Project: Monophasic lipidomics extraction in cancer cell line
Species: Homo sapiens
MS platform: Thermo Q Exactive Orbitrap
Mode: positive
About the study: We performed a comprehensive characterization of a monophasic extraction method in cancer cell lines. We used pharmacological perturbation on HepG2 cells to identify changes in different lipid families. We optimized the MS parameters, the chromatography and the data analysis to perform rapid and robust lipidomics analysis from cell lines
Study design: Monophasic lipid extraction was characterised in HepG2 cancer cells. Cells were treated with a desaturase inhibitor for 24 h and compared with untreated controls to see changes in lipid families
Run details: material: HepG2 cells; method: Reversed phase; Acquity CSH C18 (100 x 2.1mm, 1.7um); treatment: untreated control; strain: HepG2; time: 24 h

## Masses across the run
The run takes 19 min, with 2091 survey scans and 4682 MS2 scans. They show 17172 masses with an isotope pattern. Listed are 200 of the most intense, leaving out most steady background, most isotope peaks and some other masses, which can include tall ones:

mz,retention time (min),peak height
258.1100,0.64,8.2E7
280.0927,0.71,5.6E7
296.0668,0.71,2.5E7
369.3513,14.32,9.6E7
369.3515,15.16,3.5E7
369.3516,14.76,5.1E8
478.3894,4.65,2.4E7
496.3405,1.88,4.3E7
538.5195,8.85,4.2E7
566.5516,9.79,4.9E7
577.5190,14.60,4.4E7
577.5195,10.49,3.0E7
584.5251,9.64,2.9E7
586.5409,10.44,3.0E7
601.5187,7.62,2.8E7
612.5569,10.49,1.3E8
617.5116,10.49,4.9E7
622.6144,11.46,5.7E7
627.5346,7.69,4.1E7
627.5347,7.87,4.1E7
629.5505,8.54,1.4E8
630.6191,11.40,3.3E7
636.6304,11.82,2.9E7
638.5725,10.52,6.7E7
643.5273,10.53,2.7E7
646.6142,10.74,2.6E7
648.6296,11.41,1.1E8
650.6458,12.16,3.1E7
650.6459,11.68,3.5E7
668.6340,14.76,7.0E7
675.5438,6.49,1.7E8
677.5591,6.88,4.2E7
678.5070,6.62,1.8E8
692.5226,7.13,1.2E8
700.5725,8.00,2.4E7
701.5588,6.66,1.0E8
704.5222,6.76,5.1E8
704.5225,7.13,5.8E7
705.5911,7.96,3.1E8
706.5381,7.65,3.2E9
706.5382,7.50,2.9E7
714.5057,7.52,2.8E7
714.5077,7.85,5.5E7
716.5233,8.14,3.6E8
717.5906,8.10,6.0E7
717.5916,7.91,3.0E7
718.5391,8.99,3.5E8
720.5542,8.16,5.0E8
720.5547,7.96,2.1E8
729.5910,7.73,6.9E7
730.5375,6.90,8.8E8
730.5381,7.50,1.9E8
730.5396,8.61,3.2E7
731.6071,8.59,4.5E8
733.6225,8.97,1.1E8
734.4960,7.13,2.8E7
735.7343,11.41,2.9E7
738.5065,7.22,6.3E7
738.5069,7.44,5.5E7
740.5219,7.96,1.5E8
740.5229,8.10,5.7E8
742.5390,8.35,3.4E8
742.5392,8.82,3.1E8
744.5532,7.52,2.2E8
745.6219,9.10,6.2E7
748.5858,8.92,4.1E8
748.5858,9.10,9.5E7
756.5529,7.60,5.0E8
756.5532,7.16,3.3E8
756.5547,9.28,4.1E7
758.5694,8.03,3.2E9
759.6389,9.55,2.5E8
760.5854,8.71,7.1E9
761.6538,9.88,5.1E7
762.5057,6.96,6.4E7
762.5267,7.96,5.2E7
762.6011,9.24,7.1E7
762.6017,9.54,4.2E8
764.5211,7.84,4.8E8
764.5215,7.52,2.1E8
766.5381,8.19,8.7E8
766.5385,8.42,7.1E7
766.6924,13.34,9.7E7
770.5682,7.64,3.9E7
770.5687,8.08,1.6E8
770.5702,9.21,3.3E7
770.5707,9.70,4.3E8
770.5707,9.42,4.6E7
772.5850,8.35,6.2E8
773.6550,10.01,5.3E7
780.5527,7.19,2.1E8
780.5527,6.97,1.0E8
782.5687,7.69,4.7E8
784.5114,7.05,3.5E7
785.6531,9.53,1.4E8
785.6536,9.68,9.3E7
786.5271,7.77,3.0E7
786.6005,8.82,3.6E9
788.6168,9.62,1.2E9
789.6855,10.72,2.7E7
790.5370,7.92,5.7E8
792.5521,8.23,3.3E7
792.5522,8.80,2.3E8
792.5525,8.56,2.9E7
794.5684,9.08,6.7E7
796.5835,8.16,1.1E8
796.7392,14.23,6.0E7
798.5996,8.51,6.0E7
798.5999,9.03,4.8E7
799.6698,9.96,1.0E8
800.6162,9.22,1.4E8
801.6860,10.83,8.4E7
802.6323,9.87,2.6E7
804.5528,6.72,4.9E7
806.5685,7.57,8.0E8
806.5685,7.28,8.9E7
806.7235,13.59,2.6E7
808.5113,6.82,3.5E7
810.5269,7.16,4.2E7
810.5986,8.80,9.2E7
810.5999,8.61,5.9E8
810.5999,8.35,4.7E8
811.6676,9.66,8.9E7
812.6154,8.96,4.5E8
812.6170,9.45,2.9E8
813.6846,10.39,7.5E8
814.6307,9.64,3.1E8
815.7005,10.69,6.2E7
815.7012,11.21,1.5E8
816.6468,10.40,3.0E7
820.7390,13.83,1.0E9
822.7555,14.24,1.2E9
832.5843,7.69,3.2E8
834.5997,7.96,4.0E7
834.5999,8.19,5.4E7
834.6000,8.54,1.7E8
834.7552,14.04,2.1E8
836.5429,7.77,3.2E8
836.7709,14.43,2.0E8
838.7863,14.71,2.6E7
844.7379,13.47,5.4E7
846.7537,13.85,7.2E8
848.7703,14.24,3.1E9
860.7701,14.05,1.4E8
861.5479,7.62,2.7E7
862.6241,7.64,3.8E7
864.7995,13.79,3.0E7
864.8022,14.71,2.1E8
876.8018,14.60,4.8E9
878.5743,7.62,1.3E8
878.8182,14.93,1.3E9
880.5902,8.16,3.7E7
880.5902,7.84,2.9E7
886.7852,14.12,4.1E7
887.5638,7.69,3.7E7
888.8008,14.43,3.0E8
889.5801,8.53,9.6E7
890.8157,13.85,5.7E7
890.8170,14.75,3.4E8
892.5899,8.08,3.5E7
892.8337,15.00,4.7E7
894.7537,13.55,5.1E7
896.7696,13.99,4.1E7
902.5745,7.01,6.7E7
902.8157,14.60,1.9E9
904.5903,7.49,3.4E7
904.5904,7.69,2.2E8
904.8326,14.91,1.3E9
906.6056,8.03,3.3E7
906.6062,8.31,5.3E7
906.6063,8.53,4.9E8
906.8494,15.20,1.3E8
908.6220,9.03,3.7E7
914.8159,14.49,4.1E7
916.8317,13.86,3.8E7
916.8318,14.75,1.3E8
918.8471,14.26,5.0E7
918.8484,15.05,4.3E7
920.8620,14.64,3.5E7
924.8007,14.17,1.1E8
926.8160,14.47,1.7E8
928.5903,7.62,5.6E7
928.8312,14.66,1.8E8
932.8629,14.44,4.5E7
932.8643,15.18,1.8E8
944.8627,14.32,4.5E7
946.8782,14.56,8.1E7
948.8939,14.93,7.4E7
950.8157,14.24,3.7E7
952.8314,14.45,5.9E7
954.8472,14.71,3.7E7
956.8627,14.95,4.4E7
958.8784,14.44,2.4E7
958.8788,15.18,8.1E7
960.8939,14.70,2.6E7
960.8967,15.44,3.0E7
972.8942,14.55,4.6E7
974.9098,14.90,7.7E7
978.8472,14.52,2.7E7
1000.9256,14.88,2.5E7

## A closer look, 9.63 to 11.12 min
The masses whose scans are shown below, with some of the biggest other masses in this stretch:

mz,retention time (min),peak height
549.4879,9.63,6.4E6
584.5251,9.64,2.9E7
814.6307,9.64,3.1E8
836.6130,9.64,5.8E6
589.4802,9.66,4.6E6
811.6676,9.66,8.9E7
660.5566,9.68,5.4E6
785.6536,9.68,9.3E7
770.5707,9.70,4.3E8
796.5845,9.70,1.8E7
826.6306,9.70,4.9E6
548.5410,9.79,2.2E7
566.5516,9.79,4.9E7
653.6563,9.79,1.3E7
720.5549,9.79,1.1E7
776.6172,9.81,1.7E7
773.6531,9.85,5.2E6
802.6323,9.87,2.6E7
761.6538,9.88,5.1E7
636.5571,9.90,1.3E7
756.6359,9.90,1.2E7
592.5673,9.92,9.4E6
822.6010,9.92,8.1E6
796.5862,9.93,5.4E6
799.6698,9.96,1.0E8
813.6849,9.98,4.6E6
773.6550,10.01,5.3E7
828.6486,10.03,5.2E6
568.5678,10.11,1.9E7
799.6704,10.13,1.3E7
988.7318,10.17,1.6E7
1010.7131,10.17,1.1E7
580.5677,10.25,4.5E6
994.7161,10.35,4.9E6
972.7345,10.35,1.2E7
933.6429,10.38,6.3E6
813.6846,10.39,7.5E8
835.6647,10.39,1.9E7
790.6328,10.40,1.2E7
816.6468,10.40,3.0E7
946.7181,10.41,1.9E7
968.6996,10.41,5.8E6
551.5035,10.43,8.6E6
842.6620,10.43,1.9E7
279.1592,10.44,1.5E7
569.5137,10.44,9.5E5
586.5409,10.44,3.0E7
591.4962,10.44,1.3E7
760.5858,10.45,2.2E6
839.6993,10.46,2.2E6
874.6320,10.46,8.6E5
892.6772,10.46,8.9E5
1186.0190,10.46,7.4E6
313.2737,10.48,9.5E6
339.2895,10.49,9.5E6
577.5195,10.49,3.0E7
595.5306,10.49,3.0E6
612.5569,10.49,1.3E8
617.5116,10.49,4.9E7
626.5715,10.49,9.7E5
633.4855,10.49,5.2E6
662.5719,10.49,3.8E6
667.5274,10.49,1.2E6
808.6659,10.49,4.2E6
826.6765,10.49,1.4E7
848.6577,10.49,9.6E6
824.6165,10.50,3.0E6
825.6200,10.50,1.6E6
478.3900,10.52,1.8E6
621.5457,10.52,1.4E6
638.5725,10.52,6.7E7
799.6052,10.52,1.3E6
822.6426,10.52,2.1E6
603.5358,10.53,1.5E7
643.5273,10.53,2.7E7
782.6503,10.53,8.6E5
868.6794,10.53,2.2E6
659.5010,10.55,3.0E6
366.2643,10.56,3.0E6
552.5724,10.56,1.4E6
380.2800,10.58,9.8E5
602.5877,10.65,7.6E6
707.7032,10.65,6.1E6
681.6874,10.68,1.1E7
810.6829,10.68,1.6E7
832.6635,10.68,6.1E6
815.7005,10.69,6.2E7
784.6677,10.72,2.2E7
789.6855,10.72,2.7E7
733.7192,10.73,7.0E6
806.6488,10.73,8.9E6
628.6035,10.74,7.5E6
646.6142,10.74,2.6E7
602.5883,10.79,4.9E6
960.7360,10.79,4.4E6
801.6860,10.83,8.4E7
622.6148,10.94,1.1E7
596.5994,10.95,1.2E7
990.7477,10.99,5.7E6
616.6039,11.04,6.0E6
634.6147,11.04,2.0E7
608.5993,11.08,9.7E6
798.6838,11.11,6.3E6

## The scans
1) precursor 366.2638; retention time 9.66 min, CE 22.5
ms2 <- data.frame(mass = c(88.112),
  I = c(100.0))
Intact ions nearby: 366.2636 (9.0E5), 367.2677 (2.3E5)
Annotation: Composition C21H36NO4+; not identified further. A better scan would help confirm this.
Peak formulas, by exact mass:
- 88.112: C5H14N+

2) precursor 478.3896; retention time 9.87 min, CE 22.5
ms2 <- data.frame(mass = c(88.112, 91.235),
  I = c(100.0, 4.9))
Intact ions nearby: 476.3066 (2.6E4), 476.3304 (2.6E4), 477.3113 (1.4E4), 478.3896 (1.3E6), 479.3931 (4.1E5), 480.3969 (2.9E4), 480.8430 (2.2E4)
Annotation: Composition C29H52NO4+; not identified further.
Peak formulas, by exact mass:
- 88.112: C5H14N+

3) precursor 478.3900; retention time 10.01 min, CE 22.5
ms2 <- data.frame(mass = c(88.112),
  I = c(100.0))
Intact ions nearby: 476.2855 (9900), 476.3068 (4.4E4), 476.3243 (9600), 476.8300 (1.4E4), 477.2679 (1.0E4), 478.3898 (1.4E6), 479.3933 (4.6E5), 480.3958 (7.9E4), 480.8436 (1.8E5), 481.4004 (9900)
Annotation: Composition C29H52NO4+; not identified further.
Peak formulas, by exact mass:
- 88.112: C5H14N+

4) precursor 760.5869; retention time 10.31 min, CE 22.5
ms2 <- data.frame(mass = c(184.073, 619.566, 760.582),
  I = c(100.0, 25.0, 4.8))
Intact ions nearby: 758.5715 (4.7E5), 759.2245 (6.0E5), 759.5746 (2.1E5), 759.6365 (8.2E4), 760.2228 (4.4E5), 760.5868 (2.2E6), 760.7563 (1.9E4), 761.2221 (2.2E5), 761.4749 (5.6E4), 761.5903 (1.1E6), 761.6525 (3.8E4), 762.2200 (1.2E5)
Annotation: Composition C42H83NO8P+; not identified further.
Peak formulas, by exact mass:
- 760.582: C42H83NO8P+ precursor
- 619.566: C40H75O4+ (C2H8NO4P lost)
- 184.073: C5H15NO4P+

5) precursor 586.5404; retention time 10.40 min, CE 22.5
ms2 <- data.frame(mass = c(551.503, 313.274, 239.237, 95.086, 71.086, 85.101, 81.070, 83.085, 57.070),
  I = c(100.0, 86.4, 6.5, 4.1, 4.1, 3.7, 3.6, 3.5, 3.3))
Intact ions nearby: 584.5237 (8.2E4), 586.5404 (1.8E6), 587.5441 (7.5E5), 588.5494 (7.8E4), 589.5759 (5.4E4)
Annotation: The fragments point to diacylglycerol: DG 16:0_16:0, C35H68O5, [M+NH4]+.
Peak formulas, by exact mass:
- 551.503: C35H67O4+ (H2O + NH3 lost)
- 313.274: C19H37O3+
- 239.237: C16H31O+
- 95.086: C7H11+
- 71.086: C5H11+

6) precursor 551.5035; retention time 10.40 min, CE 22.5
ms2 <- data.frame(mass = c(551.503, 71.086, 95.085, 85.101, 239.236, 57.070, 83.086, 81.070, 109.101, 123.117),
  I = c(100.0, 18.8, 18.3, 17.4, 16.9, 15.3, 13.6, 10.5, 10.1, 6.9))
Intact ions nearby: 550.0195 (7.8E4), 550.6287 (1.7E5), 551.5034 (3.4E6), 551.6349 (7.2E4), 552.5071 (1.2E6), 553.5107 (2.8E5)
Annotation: Appears at about the same time as scan 5, and the two masses fit one molecule, C35H68O5, as [M+NH4]+ there and [M+H-H2O]+ here. So this ion is probably C35H67O4+.
Peak formulas, by exact mass:
- 551.503: C35H67O4+ precursor
- 239.236: C16H31O+
- 123.117: C9H15+
- 109.101: C8H13+
- 95.085: C7H11+
- 85.101: C6H13+
- 83.086: C6H11+
- 81.070: C6H9+
- 71.086: C5H11+
- 57.070: C4H9+

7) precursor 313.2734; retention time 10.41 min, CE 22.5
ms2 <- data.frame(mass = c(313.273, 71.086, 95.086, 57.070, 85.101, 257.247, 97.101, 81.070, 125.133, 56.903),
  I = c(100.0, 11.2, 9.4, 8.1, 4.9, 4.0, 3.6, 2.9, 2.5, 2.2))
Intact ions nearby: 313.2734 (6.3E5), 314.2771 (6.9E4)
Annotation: Composition C19H37O3+; not identified further. Possibly formed in the source.
Peak formulas, by exact mass:
- 313.273: C19H37O3+ precursor
- 257.247: C16H33O2+ (C3H4O lost)
- 125.133: C9H17+ (C10H20O3 lost)
- 97.101: C7H13+
- 95.086: C7H11+
- 85.101: C6H13+
- 81.070: C6H9+
- 71.086: C5H11+
- 57.070: C4H9+

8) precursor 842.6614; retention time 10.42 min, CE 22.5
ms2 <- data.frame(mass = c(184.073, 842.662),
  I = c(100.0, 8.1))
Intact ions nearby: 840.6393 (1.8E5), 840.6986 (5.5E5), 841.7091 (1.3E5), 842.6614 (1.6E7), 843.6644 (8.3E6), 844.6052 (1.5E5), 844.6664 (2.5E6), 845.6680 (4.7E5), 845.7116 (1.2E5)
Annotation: Ion C48H93NO8P+, likely [M+H]+ of C48H92NO8P; structure open.
Peak formulas, by exact mass:
- 842.662: C48H93NO8P+ precursor
- 184.073: C5H15NO4P+

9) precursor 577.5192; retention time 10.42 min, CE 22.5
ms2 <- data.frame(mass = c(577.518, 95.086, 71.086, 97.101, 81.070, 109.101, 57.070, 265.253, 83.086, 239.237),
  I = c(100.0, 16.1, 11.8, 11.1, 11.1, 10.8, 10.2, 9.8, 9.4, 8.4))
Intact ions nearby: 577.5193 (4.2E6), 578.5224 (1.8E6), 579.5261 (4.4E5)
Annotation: Composition C37H69O4+; not identified further. Likely class: Glycerolipids.
Peak formulas, by exact mass:
- 577.518: C37H69O4+ precursor
- 265.253: C18H33O+
- 239.237: C16H31O+
- 109.101: C8H13+
- 97.101: C7H13+
- 95.086: C7H11+
- 83.086: C6H11+
- 81.070: C6H9+
- 71.086: C5H11+
- 57.070: C4H9+

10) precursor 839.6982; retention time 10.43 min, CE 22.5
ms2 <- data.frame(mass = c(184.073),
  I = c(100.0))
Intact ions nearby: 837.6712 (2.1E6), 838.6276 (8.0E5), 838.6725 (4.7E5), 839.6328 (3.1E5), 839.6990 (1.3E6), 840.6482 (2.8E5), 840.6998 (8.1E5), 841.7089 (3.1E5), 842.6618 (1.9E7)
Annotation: sphingomyelin; SM 44:3;O2; C49H95N2O6P; [M+H]+. Sum composition; the individual chains are not resolved.
Peak formulas, by exact mass:
- 184.073: C5H15NO4P+

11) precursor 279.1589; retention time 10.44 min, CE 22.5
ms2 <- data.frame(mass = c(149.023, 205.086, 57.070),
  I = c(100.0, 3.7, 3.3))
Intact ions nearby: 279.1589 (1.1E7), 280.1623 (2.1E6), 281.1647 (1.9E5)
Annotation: Ion C16H23O4+, likely [M+H]+ of C16H22O4; structure open. Likely class: Benzene and substituted derivatives.
Candidates for C16H22O4 [M+H]+, with the chance of each:
- Dibutyl phthalate, CCCCOC(=O)c1ccccc1C(=O)OCCCC 0.40
- Diisobutyl phthalate, CC(C)COC(=O)c1ccccc1C(=O)OCC(C)C 0.09
- Butyl isobutyl phthalate, CCCCOC(=O)c1ccccc1C(=O)OCC(C)C 0.07
- Octyl hydrogen phthalate, CCCCCCCCOC(=O)c1ccccc1C(=O)O 0.06
- something else 0.38
Peak formulas, by exact mass:
- 149.023: C8H5O3+ (C8H18O lost)

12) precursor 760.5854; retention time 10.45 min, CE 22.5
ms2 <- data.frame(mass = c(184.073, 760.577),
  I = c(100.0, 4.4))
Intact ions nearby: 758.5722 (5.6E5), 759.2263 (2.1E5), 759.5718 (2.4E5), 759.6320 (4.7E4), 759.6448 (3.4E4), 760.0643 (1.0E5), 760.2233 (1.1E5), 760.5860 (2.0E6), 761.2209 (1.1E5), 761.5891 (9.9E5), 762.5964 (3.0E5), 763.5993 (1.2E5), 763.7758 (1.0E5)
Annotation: Ion C42H83NO8P+, likely [M+H]+ of C42H82NO8P; structure open.
Peak formulas, by exact mass:
- 760.577: C42H83NO8P+ precursor
- 184.073: C5H15NO4P+

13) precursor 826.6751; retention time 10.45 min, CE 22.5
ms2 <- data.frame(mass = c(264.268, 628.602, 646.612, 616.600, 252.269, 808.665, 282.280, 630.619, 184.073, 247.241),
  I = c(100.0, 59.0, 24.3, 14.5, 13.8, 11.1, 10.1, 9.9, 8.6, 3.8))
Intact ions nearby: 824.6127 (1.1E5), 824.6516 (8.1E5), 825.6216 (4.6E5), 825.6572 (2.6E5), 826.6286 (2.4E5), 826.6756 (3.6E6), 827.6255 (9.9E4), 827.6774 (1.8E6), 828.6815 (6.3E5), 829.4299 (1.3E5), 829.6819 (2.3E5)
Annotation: Lipid HexCer 42:2;O3 (C48H91NO9, [M+H]+); chains and positions are not fixed.
Peak formulas, by exact mass:
- 808.665: C48H90NO8+ (H2O lost)
- 646.612: C42H80NO3+ (C6H12O6 lost)
- 630.619: C42H80NO2+ (C6H12O7 lost)
- 628.602: C42H78NO2+ (C6H14O7 lost)
- 616.600: C41H78NO2+
- 282.280: C18H36NO+
- 264.268: C18H34N+
- 252.269: C17H34N+

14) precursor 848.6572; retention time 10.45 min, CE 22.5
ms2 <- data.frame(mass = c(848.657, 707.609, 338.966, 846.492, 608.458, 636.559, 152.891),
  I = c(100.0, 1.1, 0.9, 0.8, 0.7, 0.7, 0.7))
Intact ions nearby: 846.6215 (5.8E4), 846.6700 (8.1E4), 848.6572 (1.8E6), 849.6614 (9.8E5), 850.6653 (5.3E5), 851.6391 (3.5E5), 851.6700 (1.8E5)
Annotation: Elutes with scan 13, and the two masses fit one molecule, C48H91NO9, as [M+H]+ there and [M+Na]+ here. That would make the ion C48H91NNaO9+.

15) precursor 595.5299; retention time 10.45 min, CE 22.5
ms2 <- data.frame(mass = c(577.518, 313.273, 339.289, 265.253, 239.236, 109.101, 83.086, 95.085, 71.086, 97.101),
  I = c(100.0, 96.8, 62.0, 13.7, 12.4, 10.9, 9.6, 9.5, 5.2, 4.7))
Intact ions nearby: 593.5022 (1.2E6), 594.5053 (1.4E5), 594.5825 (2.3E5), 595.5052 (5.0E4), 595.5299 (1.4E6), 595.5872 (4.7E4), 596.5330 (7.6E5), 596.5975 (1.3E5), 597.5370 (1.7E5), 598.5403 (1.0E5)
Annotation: Ion formula probably C37H71O5+.
Peak formulas, by exact mass:
- 577.518: C37H69O4+ (H2O lost)
- 339.289: C21H39O3+
- 313.273: C19H37O3+
- 265.253: C18H33O+
- 239.236: C16H31O+
- 109.101: C8H13+
- 97.101: C7H13+
- 95.085: C7H11+
- 83.086: C6H11+
- 71.086: C5H11+

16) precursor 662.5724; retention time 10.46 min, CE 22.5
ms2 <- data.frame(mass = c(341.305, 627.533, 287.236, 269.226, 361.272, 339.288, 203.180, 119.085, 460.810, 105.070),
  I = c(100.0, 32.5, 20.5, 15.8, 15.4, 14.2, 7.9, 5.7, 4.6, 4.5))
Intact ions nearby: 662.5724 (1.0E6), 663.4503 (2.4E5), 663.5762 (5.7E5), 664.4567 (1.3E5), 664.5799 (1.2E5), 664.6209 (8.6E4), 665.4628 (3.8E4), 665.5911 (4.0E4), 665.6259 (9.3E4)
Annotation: The fragments point to diacylglycerol: DG 18:0_20:4, C41H72O5, [M+NH4]+.
Peak formulas, by exact mass:
- 627.533: C41H71O4+ (H2O + NH3 lost)
- 361.272: C23H37O3+
- 341.305: C21H41O3+
- 339.288: C21H39O3+
- 287.236: C20H31O+
- 269.226: C20H29+
- 203.180: C15H23+
- 119.085: C9H11+
- 105.070: C8H9+

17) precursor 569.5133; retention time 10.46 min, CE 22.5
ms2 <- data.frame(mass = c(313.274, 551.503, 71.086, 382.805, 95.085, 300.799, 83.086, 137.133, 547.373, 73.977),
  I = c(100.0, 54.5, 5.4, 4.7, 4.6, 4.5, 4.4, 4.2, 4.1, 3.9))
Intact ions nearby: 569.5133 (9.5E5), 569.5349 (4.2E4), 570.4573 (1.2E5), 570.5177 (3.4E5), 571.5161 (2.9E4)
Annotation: Appears at about the same time as scan 5, and the two masses fit one molecule, C35H68O5, as [M+NH4]+ there and [M+H]+ here. So this ion is probably C35H69O5+.
Peak formulas, by exact mass:
- 551.503: C35H67O4+ (H2O lost)
- 313.274: C19H37O3+
- 137.133: C10H17+
- 95.085: C7H11+
- 83.086: C6H11+
- 71.086: C5H11+

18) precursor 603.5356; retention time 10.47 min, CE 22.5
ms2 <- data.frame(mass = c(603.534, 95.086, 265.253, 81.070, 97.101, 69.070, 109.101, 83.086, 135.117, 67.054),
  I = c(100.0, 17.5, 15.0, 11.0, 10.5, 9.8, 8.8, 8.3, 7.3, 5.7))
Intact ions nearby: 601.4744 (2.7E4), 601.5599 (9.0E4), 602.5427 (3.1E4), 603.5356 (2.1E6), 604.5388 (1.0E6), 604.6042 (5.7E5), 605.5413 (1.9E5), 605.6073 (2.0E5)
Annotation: Composition C39H71O4+; not identified further.
Peak formulas, by exact mass:
- 603.534: C39H71O4+ precursor
- 265.253: C18H33O+
- 135.117: C10H15+
- 109.101: C8H13+
- 97.101: C7H13+
- 95.086: C7H11+
- 83.086: C6H11+
- 81.070: C6H9+
- 69.070: C5H9+
- 67.054: C5H7+

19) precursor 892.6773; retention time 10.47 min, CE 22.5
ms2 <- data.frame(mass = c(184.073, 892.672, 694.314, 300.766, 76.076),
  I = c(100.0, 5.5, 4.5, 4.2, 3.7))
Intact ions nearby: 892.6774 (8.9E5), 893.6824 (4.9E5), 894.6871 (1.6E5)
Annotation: Fragments are those of a phosphatidylcholine. Mass fits PC 44:5, C52H94NO8P, as [M+H]+.
Peak formulas, by exact mass:
- 892.672: C52H95NO8P+ precursor
- 184.073: C5H15NO4P+

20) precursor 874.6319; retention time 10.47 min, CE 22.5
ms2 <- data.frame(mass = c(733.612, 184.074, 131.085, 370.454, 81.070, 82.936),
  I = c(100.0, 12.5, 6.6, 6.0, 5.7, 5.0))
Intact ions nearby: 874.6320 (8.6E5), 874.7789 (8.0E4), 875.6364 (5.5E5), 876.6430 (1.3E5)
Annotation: Ion formula probably C51H89NO8P+.

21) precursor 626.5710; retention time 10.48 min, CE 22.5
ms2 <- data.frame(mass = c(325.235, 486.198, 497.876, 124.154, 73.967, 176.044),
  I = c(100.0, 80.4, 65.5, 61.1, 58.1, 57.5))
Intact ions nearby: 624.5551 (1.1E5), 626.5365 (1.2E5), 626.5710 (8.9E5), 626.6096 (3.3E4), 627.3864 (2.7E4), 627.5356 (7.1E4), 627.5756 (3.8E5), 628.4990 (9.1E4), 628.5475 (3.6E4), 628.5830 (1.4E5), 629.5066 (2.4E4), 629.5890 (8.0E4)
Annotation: Ion formula probably C38H76NO5+. A better scan would help confirm this. Much of the strong signal is not assigned to this ion.

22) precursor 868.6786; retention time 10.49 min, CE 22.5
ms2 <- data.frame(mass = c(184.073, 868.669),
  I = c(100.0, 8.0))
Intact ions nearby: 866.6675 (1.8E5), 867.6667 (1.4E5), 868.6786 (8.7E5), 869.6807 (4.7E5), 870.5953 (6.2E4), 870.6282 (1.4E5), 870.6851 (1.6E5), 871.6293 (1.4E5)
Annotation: Fragments are those of a phosphatidylcholine. Mass fits PC 42:3, C50H94NO8P, as [M+H]+.
Peak formulas, by exact mass:
- 868.669: C50H95NO8P+ precursor
- 184.073: C5H15NO4P+

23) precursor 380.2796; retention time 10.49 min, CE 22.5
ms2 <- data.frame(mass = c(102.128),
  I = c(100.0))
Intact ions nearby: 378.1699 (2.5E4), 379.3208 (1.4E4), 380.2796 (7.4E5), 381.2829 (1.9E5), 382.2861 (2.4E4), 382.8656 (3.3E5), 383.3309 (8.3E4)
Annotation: Ion formula probably C22H38NO4+. A better scan would help confirm this.
Peak formulas, by exact mass:
- 102.128: C6H16N+

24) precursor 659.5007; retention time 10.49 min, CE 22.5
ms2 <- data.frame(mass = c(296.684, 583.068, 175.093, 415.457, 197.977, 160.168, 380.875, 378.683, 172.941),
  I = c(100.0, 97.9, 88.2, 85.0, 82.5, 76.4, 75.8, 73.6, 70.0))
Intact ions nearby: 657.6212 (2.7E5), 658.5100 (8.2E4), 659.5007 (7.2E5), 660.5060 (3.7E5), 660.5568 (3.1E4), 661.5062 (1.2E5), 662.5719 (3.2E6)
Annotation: Composition C39H72KO5+; not identified further. This ion alone may not settle the call. Much of the strong signal is not assigned to this ion.

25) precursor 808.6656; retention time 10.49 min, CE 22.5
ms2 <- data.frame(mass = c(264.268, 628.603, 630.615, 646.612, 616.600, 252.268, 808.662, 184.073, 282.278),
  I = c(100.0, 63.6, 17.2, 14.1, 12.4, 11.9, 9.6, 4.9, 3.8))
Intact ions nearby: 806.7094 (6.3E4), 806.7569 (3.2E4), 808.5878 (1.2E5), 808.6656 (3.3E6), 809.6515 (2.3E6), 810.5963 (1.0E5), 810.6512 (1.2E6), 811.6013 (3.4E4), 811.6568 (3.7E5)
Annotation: Elutes with scan 13, and together they fit one molecule, C48H91NO9, as [M+H]+ there and [M+H-H2O]+ here. Without that clue: [M+H]+ of HexCer 18:1;O2/24:2, C48H89NO8 (rule-based lipid annotation). Double-bond positions are not determined.
Peak formulas, by exact mass:
- 808.662: C48H90NO8+ precursor
- 646.612: C42H80NO3+ (C6H10O5 lost)
- 630.615: C42H80NO2+ (C6H10O6 lost)
- 628.603: C42H78NO2+ (C6H12O6 lost)
- 616.600: C41H78NO2+ (C7H12O6 lost)
- 264.268: C18H34N+
- 252.268: C17H34N+

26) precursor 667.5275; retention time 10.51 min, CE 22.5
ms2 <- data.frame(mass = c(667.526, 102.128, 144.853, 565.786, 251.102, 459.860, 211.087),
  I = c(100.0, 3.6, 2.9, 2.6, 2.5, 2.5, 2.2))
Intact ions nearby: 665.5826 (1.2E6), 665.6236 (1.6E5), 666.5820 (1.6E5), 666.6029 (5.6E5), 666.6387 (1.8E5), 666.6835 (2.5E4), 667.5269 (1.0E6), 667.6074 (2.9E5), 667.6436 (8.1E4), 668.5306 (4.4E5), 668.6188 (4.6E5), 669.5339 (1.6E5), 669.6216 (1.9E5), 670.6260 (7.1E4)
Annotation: Comes out with scan 16, and the two masses fit one molecule, C41H72O5, as [M+NH4]+ there and [M+Na]+ here. That would make the ion C41H72NaO5+.

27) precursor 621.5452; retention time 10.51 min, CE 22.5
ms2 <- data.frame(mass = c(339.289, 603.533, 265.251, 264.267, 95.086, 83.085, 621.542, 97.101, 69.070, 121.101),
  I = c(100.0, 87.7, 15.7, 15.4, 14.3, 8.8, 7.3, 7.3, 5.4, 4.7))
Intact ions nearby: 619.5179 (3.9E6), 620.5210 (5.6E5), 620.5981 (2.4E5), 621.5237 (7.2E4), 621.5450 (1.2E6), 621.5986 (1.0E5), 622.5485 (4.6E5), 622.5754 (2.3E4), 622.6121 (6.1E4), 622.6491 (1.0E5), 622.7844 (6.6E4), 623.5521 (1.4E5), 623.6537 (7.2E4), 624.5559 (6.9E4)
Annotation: Appears at about the same time as scan 24, and together they fit one molecule, C39H72O5, as [M+K]+ there and [M+H]+ here. That would make the ion C39H73O5+.
Peak formulas, by exact mass:
- 621.542: C39H73O5+ precursor
- 603.533: C39H71O4+ (H2O lost)
- 339.289: C21H39O3+
- 265.251: C18H33O+
- 121.101: C9H13+
- 97.101: C7H13+
- 95.086: C7H11+
- 83.085: C6H11+
- 69.070: C5H9+

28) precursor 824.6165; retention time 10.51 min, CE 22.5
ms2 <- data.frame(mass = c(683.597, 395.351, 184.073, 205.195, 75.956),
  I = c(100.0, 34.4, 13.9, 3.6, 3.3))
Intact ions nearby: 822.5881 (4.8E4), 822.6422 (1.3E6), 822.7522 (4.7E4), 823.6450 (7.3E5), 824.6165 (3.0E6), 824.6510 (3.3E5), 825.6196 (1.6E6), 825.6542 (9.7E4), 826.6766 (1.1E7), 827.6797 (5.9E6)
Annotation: Ion formula probably C47H87NO8P+.
Peak formulas, by exact mass:
- 683.597: C45H79O4+ (C2H8NO4P lost)
- 395.351: C25H47O3+
- 184.073: C5H15NO4P+

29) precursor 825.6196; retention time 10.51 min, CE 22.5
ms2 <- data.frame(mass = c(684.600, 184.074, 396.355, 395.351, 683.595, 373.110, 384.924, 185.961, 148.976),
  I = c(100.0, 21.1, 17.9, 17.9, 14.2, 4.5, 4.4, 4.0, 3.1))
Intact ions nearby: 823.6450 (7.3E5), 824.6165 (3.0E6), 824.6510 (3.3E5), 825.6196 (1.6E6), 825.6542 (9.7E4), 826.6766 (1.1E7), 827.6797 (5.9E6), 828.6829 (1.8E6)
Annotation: Ion formula probably C47H87NO8P+. The selected precursor is its M+1 isotope peak.

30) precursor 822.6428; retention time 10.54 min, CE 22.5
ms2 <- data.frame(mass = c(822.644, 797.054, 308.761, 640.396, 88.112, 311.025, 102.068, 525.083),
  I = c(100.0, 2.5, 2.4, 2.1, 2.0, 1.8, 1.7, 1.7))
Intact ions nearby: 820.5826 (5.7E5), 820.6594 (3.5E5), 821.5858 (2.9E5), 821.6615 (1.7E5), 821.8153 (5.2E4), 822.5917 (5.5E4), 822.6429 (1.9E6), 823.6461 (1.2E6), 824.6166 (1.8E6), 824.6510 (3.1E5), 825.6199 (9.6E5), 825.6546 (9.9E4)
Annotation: Composition C46H89NNaO9+; not identified further. This ion alone may not settle the call.

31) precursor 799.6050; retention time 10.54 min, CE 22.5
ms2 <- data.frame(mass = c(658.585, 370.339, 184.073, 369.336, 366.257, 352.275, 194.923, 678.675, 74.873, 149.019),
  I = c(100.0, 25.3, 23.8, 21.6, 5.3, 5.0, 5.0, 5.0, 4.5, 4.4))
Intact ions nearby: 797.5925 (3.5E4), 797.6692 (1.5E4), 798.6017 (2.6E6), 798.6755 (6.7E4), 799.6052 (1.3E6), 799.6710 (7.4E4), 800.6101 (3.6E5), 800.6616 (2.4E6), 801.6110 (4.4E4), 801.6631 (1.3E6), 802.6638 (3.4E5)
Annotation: Composition C45H85NO8P+; not identified further. The selected precursor is its M+1 isotope peak.

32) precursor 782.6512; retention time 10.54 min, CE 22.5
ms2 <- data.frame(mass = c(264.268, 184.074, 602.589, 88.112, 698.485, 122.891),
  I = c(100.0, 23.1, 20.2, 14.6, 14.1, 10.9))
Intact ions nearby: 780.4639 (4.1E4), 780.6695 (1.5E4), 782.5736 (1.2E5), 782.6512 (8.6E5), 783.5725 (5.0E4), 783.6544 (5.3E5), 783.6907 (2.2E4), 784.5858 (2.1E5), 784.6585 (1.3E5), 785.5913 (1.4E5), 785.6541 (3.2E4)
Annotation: HexCer 18:1;O2/22:1, C46H87NO8, [M+H]+; hexosylceramide by its class-specific fragments. Double-bond positions are not determined.
Peak formulas, by exact mass:
- 602.589: C40H76NO2+ (C6H12O6 lost)
- 264.268: C18H34N+
- 88.112: C5H14N+

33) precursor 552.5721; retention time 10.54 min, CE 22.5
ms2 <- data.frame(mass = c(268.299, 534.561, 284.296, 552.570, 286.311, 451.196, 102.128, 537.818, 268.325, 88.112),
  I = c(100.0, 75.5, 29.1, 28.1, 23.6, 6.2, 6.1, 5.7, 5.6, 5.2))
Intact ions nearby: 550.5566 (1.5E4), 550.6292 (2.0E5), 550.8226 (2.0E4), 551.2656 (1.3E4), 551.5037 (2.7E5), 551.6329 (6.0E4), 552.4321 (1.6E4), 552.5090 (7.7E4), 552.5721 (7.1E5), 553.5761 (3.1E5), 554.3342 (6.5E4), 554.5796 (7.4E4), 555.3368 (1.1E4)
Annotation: Ion C36H74NO2+, likely [M+H]+ of C36H73NO2; structure open.
Peak formulas, by exact mass:
- 552.570: C36H74NO2+ precursor
- 534.561: C36H72NO+ (H2O lost)
- 286.311: C18H40NO+
- 284.296: C18H38NO+
- 268.299: C18H38N+
- 102.128: C6H16N+
- 88.112: C5H14N+

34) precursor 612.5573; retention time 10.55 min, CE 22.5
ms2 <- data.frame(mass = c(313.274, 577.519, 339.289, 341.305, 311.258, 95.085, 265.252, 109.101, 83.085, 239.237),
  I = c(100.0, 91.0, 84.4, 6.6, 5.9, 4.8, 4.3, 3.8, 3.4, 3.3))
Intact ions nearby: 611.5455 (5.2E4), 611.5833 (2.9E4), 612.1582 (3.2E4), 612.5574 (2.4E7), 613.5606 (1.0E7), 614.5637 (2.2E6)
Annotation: Appears at about the same time as scan 15, and together they fit one molecule, C37H70O5, as [M+H]+ there and [M+NH4]+ here. [M+NH4]+ of DG 16:0_18:1, C37H70O5 (rule-based lipid annotation).
Peak formulas, by exact mass:
- 577.519: C37H69O4+ (H2O + NH3 lost)
- 341.305: C21H41O3+
- 339.289: C21H39O3+
- 313.274: C19H37O3+
- 311.258: C19H35O3+
- 265.252: C18H33O+
- 95.085: C7H11+

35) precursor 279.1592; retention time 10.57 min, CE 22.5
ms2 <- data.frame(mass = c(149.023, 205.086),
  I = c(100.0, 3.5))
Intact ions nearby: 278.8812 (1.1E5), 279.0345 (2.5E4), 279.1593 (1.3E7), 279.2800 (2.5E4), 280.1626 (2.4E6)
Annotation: Ion C16H23O4+, likely [M+H]+ of C16H22O4; structure open. Likely class: Benzene and substituted derivatives.
Candidates for C16H22O4 [M+H]+, with the chance of each:
- Dibutyl phthalate, CCCCOC(=O)c1ccccc1C(=O)OCCCC 0.44
- Diisobutyl phthalate, CC(C)COC(=O)c1ccccc1C(=O)OCC(C)C 0.07
- Butyl isobutyl phthalate, CCCCOC(=O)c1ccccc1C(=O)OCC(C)C 0.06
- Octyl hydrogen phthalate, CCCCCCCCOC(=O)c1ccccc1C(=O)O 0.05
- something else 0.38
Peak formulas, by exact mass:
- 149.023: C8H5O3+ (C8H18O lost)

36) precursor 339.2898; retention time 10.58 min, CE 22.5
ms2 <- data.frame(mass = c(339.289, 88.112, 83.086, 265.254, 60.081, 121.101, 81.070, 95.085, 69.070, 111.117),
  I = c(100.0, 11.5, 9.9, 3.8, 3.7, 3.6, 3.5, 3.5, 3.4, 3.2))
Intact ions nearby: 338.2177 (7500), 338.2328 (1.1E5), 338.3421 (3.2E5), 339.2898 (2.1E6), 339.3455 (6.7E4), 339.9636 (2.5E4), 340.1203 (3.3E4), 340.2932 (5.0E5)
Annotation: Appears at about the same time as scan 34, whose fragments include this mass, so it may be a piece formed before the scan. Going by this scan only: Composition C21H39O3+; not identified further. Possibly formed in the source.
Peak formulas, by exact mass:
- 339.289: C21H39O3+ precursor
- 265.254: C18H33O+ (C3H6O2 lost)
- 121.101: C9H13+
- 111.117: C8H15+
- 95.085: C7H11+
- 83.086: C6H11+
- 81.070: C6H9+
- 69.070: C5H9+

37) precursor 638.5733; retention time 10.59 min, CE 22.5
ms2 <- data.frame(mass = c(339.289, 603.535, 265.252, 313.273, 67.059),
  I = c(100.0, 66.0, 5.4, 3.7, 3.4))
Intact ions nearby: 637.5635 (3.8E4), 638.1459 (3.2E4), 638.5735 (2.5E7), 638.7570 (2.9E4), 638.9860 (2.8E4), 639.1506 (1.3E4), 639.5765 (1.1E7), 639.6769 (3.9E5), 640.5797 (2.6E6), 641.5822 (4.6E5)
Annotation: Elutes with scan 27, and together they fit one molecule, C39H72O5, as [M+H]+ there and [M+NH4]+ here. [M+NH4]+ of DG 18:1_18:1, C39H72O5 (rule-based lipid annotation). Double-bond positions are not determined.
Peak formulas, by exact mass:
- 603.535: C39H71O4+ (H2O + NH3 lost)
- 339.289: C21H39O3+
- 265.252: C18H33O+

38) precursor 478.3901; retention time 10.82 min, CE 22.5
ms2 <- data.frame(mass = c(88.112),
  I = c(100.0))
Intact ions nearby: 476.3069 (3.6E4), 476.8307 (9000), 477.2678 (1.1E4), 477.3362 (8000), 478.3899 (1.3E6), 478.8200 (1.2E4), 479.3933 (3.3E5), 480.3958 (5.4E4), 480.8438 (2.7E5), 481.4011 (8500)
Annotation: Composition C29H52NO4+; not identified further.
Peak formulas, by exact mass:
- 88.112: C5H14N+

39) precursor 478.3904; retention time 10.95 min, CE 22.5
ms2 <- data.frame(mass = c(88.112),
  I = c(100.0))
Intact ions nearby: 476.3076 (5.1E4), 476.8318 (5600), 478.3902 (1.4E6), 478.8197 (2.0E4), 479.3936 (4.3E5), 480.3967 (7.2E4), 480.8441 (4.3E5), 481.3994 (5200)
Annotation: Composition C29H52NO4+; not identified further.
Peak formulas, by exact mass:
- 88.112: C5H14N+

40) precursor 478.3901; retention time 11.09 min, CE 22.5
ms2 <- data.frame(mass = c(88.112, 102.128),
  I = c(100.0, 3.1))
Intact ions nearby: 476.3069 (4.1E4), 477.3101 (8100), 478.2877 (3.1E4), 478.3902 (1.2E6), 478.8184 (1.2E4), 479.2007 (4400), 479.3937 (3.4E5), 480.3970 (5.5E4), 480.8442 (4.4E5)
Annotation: Composition C29H52NO4+; not identified further.
Peak formulas, by exact mass:
- 88.112: C5H14N+

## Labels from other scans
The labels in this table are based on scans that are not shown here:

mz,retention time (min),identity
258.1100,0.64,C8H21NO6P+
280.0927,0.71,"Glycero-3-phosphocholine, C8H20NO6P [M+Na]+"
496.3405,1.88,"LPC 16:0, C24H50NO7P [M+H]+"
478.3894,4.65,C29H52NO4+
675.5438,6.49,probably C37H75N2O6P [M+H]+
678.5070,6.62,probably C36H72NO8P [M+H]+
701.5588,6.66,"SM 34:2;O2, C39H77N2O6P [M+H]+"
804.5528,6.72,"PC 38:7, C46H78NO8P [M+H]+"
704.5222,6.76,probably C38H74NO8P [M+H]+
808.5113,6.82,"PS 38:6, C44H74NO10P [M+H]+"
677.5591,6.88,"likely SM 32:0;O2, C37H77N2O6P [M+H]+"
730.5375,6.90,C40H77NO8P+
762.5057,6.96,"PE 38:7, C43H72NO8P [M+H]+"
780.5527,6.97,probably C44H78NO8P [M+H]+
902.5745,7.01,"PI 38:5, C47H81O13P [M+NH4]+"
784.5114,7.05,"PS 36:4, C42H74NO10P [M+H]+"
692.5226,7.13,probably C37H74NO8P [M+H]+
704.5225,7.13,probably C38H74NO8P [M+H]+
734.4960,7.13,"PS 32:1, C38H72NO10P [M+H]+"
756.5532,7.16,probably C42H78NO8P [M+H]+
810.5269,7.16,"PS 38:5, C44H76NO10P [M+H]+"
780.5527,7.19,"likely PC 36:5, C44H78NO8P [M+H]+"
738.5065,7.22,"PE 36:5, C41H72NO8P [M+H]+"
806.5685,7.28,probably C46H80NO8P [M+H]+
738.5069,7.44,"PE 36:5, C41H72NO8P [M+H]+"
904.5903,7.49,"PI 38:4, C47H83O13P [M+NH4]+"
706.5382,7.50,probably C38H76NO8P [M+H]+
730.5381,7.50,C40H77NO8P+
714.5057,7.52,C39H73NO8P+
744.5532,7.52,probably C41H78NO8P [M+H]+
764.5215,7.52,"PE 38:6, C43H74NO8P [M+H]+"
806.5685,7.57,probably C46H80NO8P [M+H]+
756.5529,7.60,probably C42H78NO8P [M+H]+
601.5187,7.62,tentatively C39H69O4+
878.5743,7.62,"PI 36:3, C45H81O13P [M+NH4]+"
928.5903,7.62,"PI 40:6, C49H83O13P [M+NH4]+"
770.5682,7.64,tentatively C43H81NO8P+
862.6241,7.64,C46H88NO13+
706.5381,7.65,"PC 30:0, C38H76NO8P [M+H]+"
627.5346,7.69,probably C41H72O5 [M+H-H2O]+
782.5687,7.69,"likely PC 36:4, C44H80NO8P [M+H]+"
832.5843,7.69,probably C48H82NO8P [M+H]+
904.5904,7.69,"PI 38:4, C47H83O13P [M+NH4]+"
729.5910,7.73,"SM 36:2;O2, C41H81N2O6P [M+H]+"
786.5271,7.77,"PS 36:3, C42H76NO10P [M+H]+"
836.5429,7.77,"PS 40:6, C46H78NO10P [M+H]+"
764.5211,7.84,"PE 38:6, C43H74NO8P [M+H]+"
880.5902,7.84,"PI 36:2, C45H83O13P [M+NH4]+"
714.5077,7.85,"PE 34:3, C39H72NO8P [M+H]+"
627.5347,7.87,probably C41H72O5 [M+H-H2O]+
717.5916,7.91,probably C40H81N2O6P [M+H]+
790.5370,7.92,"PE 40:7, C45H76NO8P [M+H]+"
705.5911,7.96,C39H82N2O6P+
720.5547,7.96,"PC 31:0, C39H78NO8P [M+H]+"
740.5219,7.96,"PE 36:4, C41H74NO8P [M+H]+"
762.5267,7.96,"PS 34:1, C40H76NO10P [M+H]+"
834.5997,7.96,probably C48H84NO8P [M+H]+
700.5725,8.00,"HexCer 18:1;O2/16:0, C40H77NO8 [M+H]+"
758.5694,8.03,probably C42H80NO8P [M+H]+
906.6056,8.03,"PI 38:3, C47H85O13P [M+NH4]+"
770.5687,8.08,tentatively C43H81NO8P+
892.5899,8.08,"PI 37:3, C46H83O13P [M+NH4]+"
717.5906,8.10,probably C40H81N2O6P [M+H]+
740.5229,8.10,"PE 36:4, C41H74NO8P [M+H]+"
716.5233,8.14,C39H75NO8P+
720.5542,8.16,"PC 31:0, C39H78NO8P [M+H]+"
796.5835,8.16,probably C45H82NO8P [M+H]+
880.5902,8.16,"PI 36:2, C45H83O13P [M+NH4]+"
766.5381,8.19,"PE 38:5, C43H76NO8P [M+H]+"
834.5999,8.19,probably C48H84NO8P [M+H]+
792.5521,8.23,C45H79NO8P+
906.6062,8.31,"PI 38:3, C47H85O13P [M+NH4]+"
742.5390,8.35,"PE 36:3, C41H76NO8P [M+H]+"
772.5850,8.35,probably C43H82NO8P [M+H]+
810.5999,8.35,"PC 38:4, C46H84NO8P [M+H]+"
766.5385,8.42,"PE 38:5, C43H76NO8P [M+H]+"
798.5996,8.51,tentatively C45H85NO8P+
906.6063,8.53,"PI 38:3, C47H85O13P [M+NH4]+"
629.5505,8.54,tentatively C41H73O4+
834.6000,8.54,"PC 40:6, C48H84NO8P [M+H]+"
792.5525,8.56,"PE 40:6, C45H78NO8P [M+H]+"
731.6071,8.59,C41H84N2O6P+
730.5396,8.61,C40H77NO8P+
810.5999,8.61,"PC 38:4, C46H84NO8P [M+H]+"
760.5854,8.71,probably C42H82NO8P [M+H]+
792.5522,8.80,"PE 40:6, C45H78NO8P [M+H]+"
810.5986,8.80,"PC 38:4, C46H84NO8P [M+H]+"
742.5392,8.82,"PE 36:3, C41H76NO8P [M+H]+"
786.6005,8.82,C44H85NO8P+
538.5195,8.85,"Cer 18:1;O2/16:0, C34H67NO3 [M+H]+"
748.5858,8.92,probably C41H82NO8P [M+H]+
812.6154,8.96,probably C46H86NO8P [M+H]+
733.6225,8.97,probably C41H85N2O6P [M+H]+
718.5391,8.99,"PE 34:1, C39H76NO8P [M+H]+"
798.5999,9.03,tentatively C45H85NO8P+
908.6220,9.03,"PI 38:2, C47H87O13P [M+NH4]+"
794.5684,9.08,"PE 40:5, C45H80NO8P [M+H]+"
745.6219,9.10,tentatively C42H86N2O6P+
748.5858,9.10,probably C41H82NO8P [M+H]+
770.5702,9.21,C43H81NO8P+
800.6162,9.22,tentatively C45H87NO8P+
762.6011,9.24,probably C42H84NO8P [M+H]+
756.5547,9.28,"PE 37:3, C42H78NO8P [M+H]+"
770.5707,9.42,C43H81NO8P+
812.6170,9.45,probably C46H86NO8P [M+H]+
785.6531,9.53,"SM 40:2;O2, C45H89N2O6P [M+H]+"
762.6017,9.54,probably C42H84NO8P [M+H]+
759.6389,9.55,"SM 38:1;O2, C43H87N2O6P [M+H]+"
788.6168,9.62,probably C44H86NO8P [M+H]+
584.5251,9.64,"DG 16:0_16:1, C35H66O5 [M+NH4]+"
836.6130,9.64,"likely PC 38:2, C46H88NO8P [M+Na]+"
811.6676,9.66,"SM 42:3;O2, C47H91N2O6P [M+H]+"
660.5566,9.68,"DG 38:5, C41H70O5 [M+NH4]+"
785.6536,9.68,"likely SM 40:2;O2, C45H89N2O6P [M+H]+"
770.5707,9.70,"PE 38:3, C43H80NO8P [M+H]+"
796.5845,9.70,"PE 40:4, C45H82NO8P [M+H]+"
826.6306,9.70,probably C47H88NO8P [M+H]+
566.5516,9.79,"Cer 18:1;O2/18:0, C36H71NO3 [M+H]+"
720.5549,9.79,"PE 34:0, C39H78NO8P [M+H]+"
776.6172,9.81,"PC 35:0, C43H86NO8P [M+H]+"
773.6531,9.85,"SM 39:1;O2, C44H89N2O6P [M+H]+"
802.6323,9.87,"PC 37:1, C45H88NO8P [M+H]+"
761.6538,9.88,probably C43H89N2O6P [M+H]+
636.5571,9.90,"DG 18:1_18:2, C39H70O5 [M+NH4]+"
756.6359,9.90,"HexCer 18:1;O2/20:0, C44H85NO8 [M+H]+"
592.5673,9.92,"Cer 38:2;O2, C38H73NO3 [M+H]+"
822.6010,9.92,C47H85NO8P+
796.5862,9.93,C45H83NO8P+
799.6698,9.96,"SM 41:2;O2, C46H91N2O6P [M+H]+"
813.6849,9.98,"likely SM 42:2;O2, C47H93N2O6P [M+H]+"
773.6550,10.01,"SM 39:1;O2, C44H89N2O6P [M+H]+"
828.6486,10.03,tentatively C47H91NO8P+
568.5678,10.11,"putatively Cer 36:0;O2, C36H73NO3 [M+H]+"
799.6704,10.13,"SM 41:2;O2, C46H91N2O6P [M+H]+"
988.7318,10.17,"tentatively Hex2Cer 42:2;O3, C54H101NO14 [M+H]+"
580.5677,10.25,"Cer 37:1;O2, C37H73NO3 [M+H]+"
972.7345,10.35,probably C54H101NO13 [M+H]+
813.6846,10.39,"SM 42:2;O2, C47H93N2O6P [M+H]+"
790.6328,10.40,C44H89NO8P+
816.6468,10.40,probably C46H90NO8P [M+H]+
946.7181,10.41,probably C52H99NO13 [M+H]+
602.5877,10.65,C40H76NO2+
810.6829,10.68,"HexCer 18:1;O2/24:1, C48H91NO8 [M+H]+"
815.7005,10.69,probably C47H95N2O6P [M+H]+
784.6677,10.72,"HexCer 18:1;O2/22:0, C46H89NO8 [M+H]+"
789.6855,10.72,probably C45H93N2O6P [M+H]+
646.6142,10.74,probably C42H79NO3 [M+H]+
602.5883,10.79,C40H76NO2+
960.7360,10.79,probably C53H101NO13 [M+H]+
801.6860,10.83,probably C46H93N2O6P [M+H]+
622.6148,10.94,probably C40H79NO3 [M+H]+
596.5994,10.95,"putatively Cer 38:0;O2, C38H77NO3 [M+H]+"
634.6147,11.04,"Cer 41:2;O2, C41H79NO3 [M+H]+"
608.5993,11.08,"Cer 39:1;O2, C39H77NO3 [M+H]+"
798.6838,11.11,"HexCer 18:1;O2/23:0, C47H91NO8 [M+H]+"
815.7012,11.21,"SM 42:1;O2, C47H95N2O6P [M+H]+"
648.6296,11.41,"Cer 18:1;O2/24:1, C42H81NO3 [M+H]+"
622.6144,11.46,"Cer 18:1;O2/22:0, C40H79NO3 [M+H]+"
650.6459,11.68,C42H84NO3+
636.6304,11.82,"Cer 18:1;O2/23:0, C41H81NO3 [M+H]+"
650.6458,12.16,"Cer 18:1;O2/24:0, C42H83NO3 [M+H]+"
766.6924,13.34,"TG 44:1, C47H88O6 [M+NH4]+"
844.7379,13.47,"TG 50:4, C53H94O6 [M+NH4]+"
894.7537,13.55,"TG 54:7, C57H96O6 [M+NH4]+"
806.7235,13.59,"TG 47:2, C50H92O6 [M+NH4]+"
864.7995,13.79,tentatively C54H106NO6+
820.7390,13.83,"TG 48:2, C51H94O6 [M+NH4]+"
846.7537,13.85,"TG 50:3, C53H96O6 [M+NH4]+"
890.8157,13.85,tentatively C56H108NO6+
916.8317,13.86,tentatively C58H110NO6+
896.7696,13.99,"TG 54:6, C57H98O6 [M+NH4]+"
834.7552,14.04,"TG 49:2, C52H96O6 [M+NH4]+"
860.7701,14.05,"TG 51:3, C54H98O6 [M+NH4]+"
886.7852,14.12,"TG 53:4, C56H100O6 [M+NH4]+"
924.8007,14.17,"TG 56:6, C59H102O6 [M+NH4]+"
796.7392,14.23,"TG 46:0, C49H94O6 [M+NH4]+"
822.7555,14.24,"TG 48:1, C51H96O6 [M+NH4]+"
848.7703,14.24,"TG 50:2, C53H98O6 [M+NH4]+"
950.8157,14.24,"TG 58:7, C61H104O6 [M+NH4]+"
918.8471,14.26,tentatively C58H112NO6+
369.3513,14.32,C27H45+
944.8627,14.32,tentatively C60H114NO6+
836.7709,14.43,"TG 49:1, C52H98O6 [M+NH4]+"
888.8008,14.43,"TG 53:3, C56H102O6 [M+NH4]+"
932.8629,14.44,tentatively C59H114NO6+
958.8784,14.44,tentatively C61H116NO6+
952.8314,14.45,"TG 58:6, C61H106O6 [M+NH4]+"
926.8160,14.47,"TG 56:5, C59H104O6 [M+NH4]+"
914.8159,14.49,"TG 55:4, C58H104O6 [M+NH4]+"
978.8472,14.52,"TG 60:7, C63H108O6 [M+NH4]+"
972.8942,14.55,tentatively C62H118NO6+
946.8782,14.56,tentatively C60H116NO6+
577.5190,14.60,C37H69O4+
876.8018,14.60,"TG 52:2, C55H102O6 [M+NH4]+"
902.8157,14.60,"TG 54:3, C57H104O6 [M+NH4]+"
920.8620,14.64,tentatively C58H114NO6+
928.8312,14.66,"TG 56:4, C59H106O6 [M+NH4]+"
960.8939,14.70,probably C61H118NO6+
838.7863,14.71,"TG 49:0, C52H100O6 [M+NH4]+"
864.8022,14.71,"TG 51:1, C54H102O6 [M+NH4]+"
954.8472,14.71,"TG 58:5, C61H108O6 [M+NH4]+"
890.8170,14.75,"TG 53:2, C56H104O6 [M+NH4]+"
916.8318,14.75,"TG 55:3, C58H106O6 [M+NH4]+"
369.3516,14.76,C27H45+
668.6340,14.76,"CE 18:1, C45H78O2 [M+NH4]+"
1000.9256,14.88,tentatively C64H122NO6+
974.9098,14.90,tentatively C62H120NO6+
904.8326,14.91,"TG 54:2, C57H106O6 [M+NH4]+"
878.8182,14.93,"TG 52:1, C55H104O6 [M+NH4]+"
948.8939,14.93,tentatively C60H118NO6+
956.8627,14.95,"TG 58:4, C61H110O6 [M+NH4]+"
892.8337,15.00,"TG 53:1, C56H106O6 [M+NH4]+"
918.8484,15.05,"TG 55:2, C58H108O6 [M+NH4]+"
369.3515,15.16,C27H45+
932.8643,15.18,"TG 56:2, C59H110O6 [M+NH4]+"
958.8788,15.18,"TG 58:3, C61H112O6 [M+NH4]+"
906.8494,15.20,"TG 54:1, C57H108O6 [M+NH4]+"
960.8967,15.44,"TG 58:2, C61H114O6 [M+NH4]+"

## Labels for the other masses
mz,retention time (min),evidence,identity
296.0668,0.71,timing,probably [M+K]+ of the molecule that gives 280.0927 (Glycero-3-phosphocholine)
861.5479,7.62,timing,probably [M+H]+ of the molecule that gives 878.5743 (PI 36:3)
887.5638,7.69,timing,probably [M+H]+ of the molecule that gives 904.5904 (PI 38:4)
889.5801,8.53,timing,probably [M+H]+ of the molecule that gives 906.6063 (PI 38:3)
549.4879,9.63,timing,probably [M+H-H2O]+ of the molecule that gives 584.5251 (DG 16:0_16:1)
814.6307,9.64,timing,probably [M+H]+ of the molecule that gives 836.6130 (likely PC 38:2)
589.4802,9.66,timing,probably [M+Na]+ of the molecule that gives 584.5251 (DG 16:0_16:1)
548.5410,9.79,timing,probably [M+H-H2O]+ of the molecule that gives 566.5516 (Cer 18:1;O2/18:0)
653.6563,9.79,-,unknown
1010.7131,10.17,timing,probably [M+Na]+ of the molecule that gives 988.7318 (tentatively Hex2Cer 42:2;O3)
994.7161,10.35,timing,probably [M+Na]+ of the molecule that gives 972.7345 (C54H101NO13)
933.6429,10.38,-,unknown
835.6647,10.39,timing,probably [M+Na]+ of the molecule that gives 813.6846 (SM 42:2;O2)
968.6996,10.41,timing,probably [M+Na]+ of the molecule that gives 946.7181 (C52H99NO13)
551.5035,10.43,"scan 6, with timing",probably [M+H-H2O]+ of the molecule that gives 586.5409 (DG 16:0_16:0)
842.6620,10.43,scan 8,probably C48H92NO8P [M+H]+
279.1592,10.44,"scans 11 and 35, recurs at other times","probably C16H22O4 [M+H]+ (perhaps background, or a peak's tail)"
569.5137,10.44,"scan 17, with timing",probably [M+H]+ of the molecule that gives 586.5409 (DG 16:0_16:0)
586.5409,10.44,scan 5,"DG 16:0_16:0, C35H68O5 [M+NH4]+"
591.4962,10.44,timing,probably [M+Na]+ of the molecule that gives 586.5409 (DG 16:0_16:0)
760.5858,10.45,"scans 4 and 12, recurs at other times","probably C42H82NO8P [M+H]+ (perhaps background, or a peak's tail)"
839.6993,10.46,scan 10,"SM 44:3;O2, C49H95N2O6P [M+H]+"
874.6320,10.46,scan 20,tentatively C51H89NO8P+
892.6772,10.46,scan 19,"PC 44:5, C52H94NO8P [M+H]+"
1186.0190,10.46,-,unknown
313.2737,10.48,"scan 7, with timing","C19H37O3+, probably an in-source fragment of the molecule that gives 612.5569 (DG 16:0_18:1)"
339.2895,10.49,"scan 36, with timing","C21H39O3+, probably an in-source fragment of the molecule that gives 612.5569 (DG 16:0_18:1)"
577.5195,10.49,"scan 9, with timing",probably [M+H-H2O]+ of the molecule that gives 612.5569 (DG 16:0_18:1)
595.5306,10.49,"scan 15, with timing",probably [M+H]+ of the molecule that gives 612.5569 (DG 16:0_18:1)
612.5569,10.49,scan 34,"DG 16:0_18:1, C37H70O5 [M+NH4]+"
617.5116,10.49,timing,probably [M+Na]+ of the molecule that gives 612.5569 (DG 16:0_18:1)
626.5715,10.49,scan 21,tentatively C38H76NO5+ (the spectrum may be mixed)
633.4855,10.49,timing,probably [M+K]+ of the molecule that gives 612.5569 (DG 16:0_18:1)
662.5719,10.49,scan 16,"DG 18:0_20:4, C41H72O5 [M+NH4]+"
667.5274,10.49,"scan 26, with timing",probably [M+Na]+ of the molecule that gives 662.5719 (DG 18:0_20:4)
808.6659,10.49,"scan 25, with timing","HexCer 18:1;O2/24:2, C48H89NO8 [M+H]+, though it may just be [M+H-H2O]+ of the molecule that gives 826.6765 (HexCer 42:2;O3)"
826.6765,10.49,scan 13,"HexCer 42:2;O3, C48H91NO9 [M+H]+"
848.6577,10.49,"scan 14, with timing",probably [M+Na]+ of the molecule that gives 826.6765 (HexCer 42:2;O3)
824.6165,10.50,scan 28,tentatively C47H87NO8P+
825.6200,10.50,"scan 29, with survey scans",probably an isotope peak of 824.6165
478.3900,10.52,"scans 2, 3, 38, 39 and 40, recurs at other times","C29H52NO4+ (perhaps background, or a peak's tail)"
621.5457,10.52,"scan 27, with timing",probably [M+H]+ of the molecule that gives 638.5725 (DG 18:1_18:1)
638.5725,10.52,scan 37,"DG 18:1_18:1, C39H72O5 [M+NH4]+"
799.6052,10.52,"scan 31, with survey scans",probably an isotope peak of 798.6016
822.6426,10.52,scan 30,probably C46H89NNaO9+
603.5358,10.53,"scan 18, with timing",probably [M+H-H2O]+ of the molecule that gives 638.5725 (DG 18:1_18:1)
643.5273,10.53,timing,probably [M+Na]+ of the molecule that gives 638.5725 (DG 18:1_18:1)
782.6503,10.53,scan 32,"HexCer 18:1;O2/22:1, C46H87NO8 [M+H]+"
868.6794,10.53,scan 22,"PC 42:3, C50H94NO8P [M+H]+"
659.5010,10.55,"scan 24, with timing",probably [M+K]+ of the molecule that gives 638.5725 (DG 18:1_18:1)
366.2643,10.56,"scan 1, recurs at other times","probably C21H36NO4+ (perhaps background, or a peak's tail)"
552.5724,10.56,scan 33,probably C36H73NO2 [M+H]+
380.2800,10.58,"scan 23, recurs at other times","tentatively C22H38NO4+ (perhaps background, or a peak's tail)"
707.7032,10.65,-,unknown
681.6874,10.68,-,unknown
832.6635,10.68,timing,probably [M+Na]+ of the molecule that gives 810.6829 (HexCer 18:1;O2/24:1)
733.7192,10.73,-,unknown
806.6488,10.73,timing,probably [M+Na]+ of the molecule that gives 784.6677 (HexCer 18:1;O2/22:0)
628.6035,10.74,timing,probably [M+H-H2O]+ of the molecule that gives 646.6142 (C42H79NO3)
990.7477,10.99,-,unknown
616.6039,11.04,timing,probably [M+H-H2O]+ of the molecule that gives 634.6147 (Cer 41:2;O2)
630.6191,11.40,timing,probably [M+H-H2O]+ of the molecule that gives 648.6296 (Cer 18:1;O2/24:1)
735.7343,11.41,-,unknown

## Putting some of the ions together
- At 0.71 min, 2 masses probably come from one molecule, Glycero-3-phosphocholine (C8H20NO6P): 280.0927 [M+Na]+ and 296.0668 [M+K]+.
- At 7.62 min, 2 masses probably come from one molecule, PI 36:3 (C45H81O13P): 878.5743 [M+NH4]+ and 861.5479 [M+H]+.
- At 7.69 min, 2 masses probably come from one molecule, PI 38:4 (C47H83O13P): 904.5904 [M+NH4]+ and 887.5638 [M+H]+.
- At 8.53 min, 2 masses probably come from one molecule, PI 38:3 (C47H85O13P): 906.6063 [M+NH4]+ and 889.5801 [M+H]+.
- At 9.64 min, 3 masses probably come from one molecule, DG 16:0_16:1 (C35H66O5): 584.5251 [M+NH4]+, 589.4802 [M+Na]+ and 549.4879 [M+H-H2O]+.
- At 9.64 min, 2 masses probably come from one molecule, likely PC 38:2 (C46H88NO8P): 836.6130 [M+Na]+ and 814.6307 [M+H]+.
- At 9.79 min, 2 masses probably come from one molecule, Cer 18:1;O2/18:0 (C36H71NO3): 566.5516 [M+H]+ and 548.5410 [M+H-H2O]+.
- At 10.17 min, 2 masses probably come from one molecule, tentatively Hex2Cer 42:2;O3 (C54H101NO14): 988.7318 [M+H]+ and 1010.7131 [M+Na]+.
- At 10.35 min, 2 masses probably come from one molecule, C54H101NO13: 972.7345 [M+H]+ and 994.7161 [M+Na]+.
- At 10.39 min, 2 masses probably come from one molecule, SM 42:2;O2 (C47H93N2O6P): 813.6846 [M+H]+ and 835.6647 [M+Na]+.
- At 10.41 min, 2 masses probably come from one molecule, C52H99NO13: 946.7181 [M+H]+ and 968.6996 [M+Na]+.
- At 10.44 min, 4 masses probably come from one molecule, DG 16:0_16:0 (C35H68O5): 586.5409 [M+NH4]+, 569.5137 [M+H]+, 591.4962 [M+Na]+ and 551.5035 [M+H-H2O]+.
- At 10.49 min, 7 masses probably come from one molecule, DG 16:0_18:1 (C37H70O5): 612.5569 [M+NH4]+, 595.5306 [M+H]+, 617.5116 [M+Na]+, 633.4855 [M+K]+, 577.5195 [M+H-H2O]+, 313.2737 fragment and 339.2895 fragment.
- At 10.49 min, 2 masses probably come from one molecule, HexCer 42:2;O3 (C48H91NO9): 826.6765 [M+H]+ and 848.6577 [M+Na]+.
- At 10.49 min, 2 masses probably come from one molecule, DG 18:0_20:4 (C41H72O5): 662.5719 [M+NH4]+ and 667.5274 [M+Na]+.
- At 10.52 min, 5 masses probably come from one molecule, DG 18:1_18:1 (C39H72O5): 638.5725 [M+NH4]+, 621.5457 [M+H]+, 643.5273 [M+Na]+, 659.5010 [M+K]+ and 603.5358 [M+H-H2O]+.
- At 10.68 min, 2 masses probably come from one molecule, HexCer 18:1;O2/24:1 (C48H91NO8): 810.6829 [M+H]+ and 832.6635 [M+Na]+.
- At 10.72 min, 2 masses probably come from one molecule, HexCer 18:1;O2/22:0 (C46H89NO8): 784.6677 [M+H]+ and 806.6488 [M+Na]+.
- At 10.74 min, 2 masses probably come from one molecule, C42H79NO3: 646.6142 [M+H]+ and 628.6035 [M+H-H2O]+.
- At 11.04 min, 2 masses probably come from one molecule, Cer 41:2;O2 (C41H79NO3): 634.6147 [M+H]+ and 616.6039 [M+H-H2O]+.
- At 11.41 min, 2 masses probably come from one molecule, Cer 18:1;O2/24:1 (C42H81NO3): 648.6296 [M+H]+ and 630.6191 [M+H-H2O]+.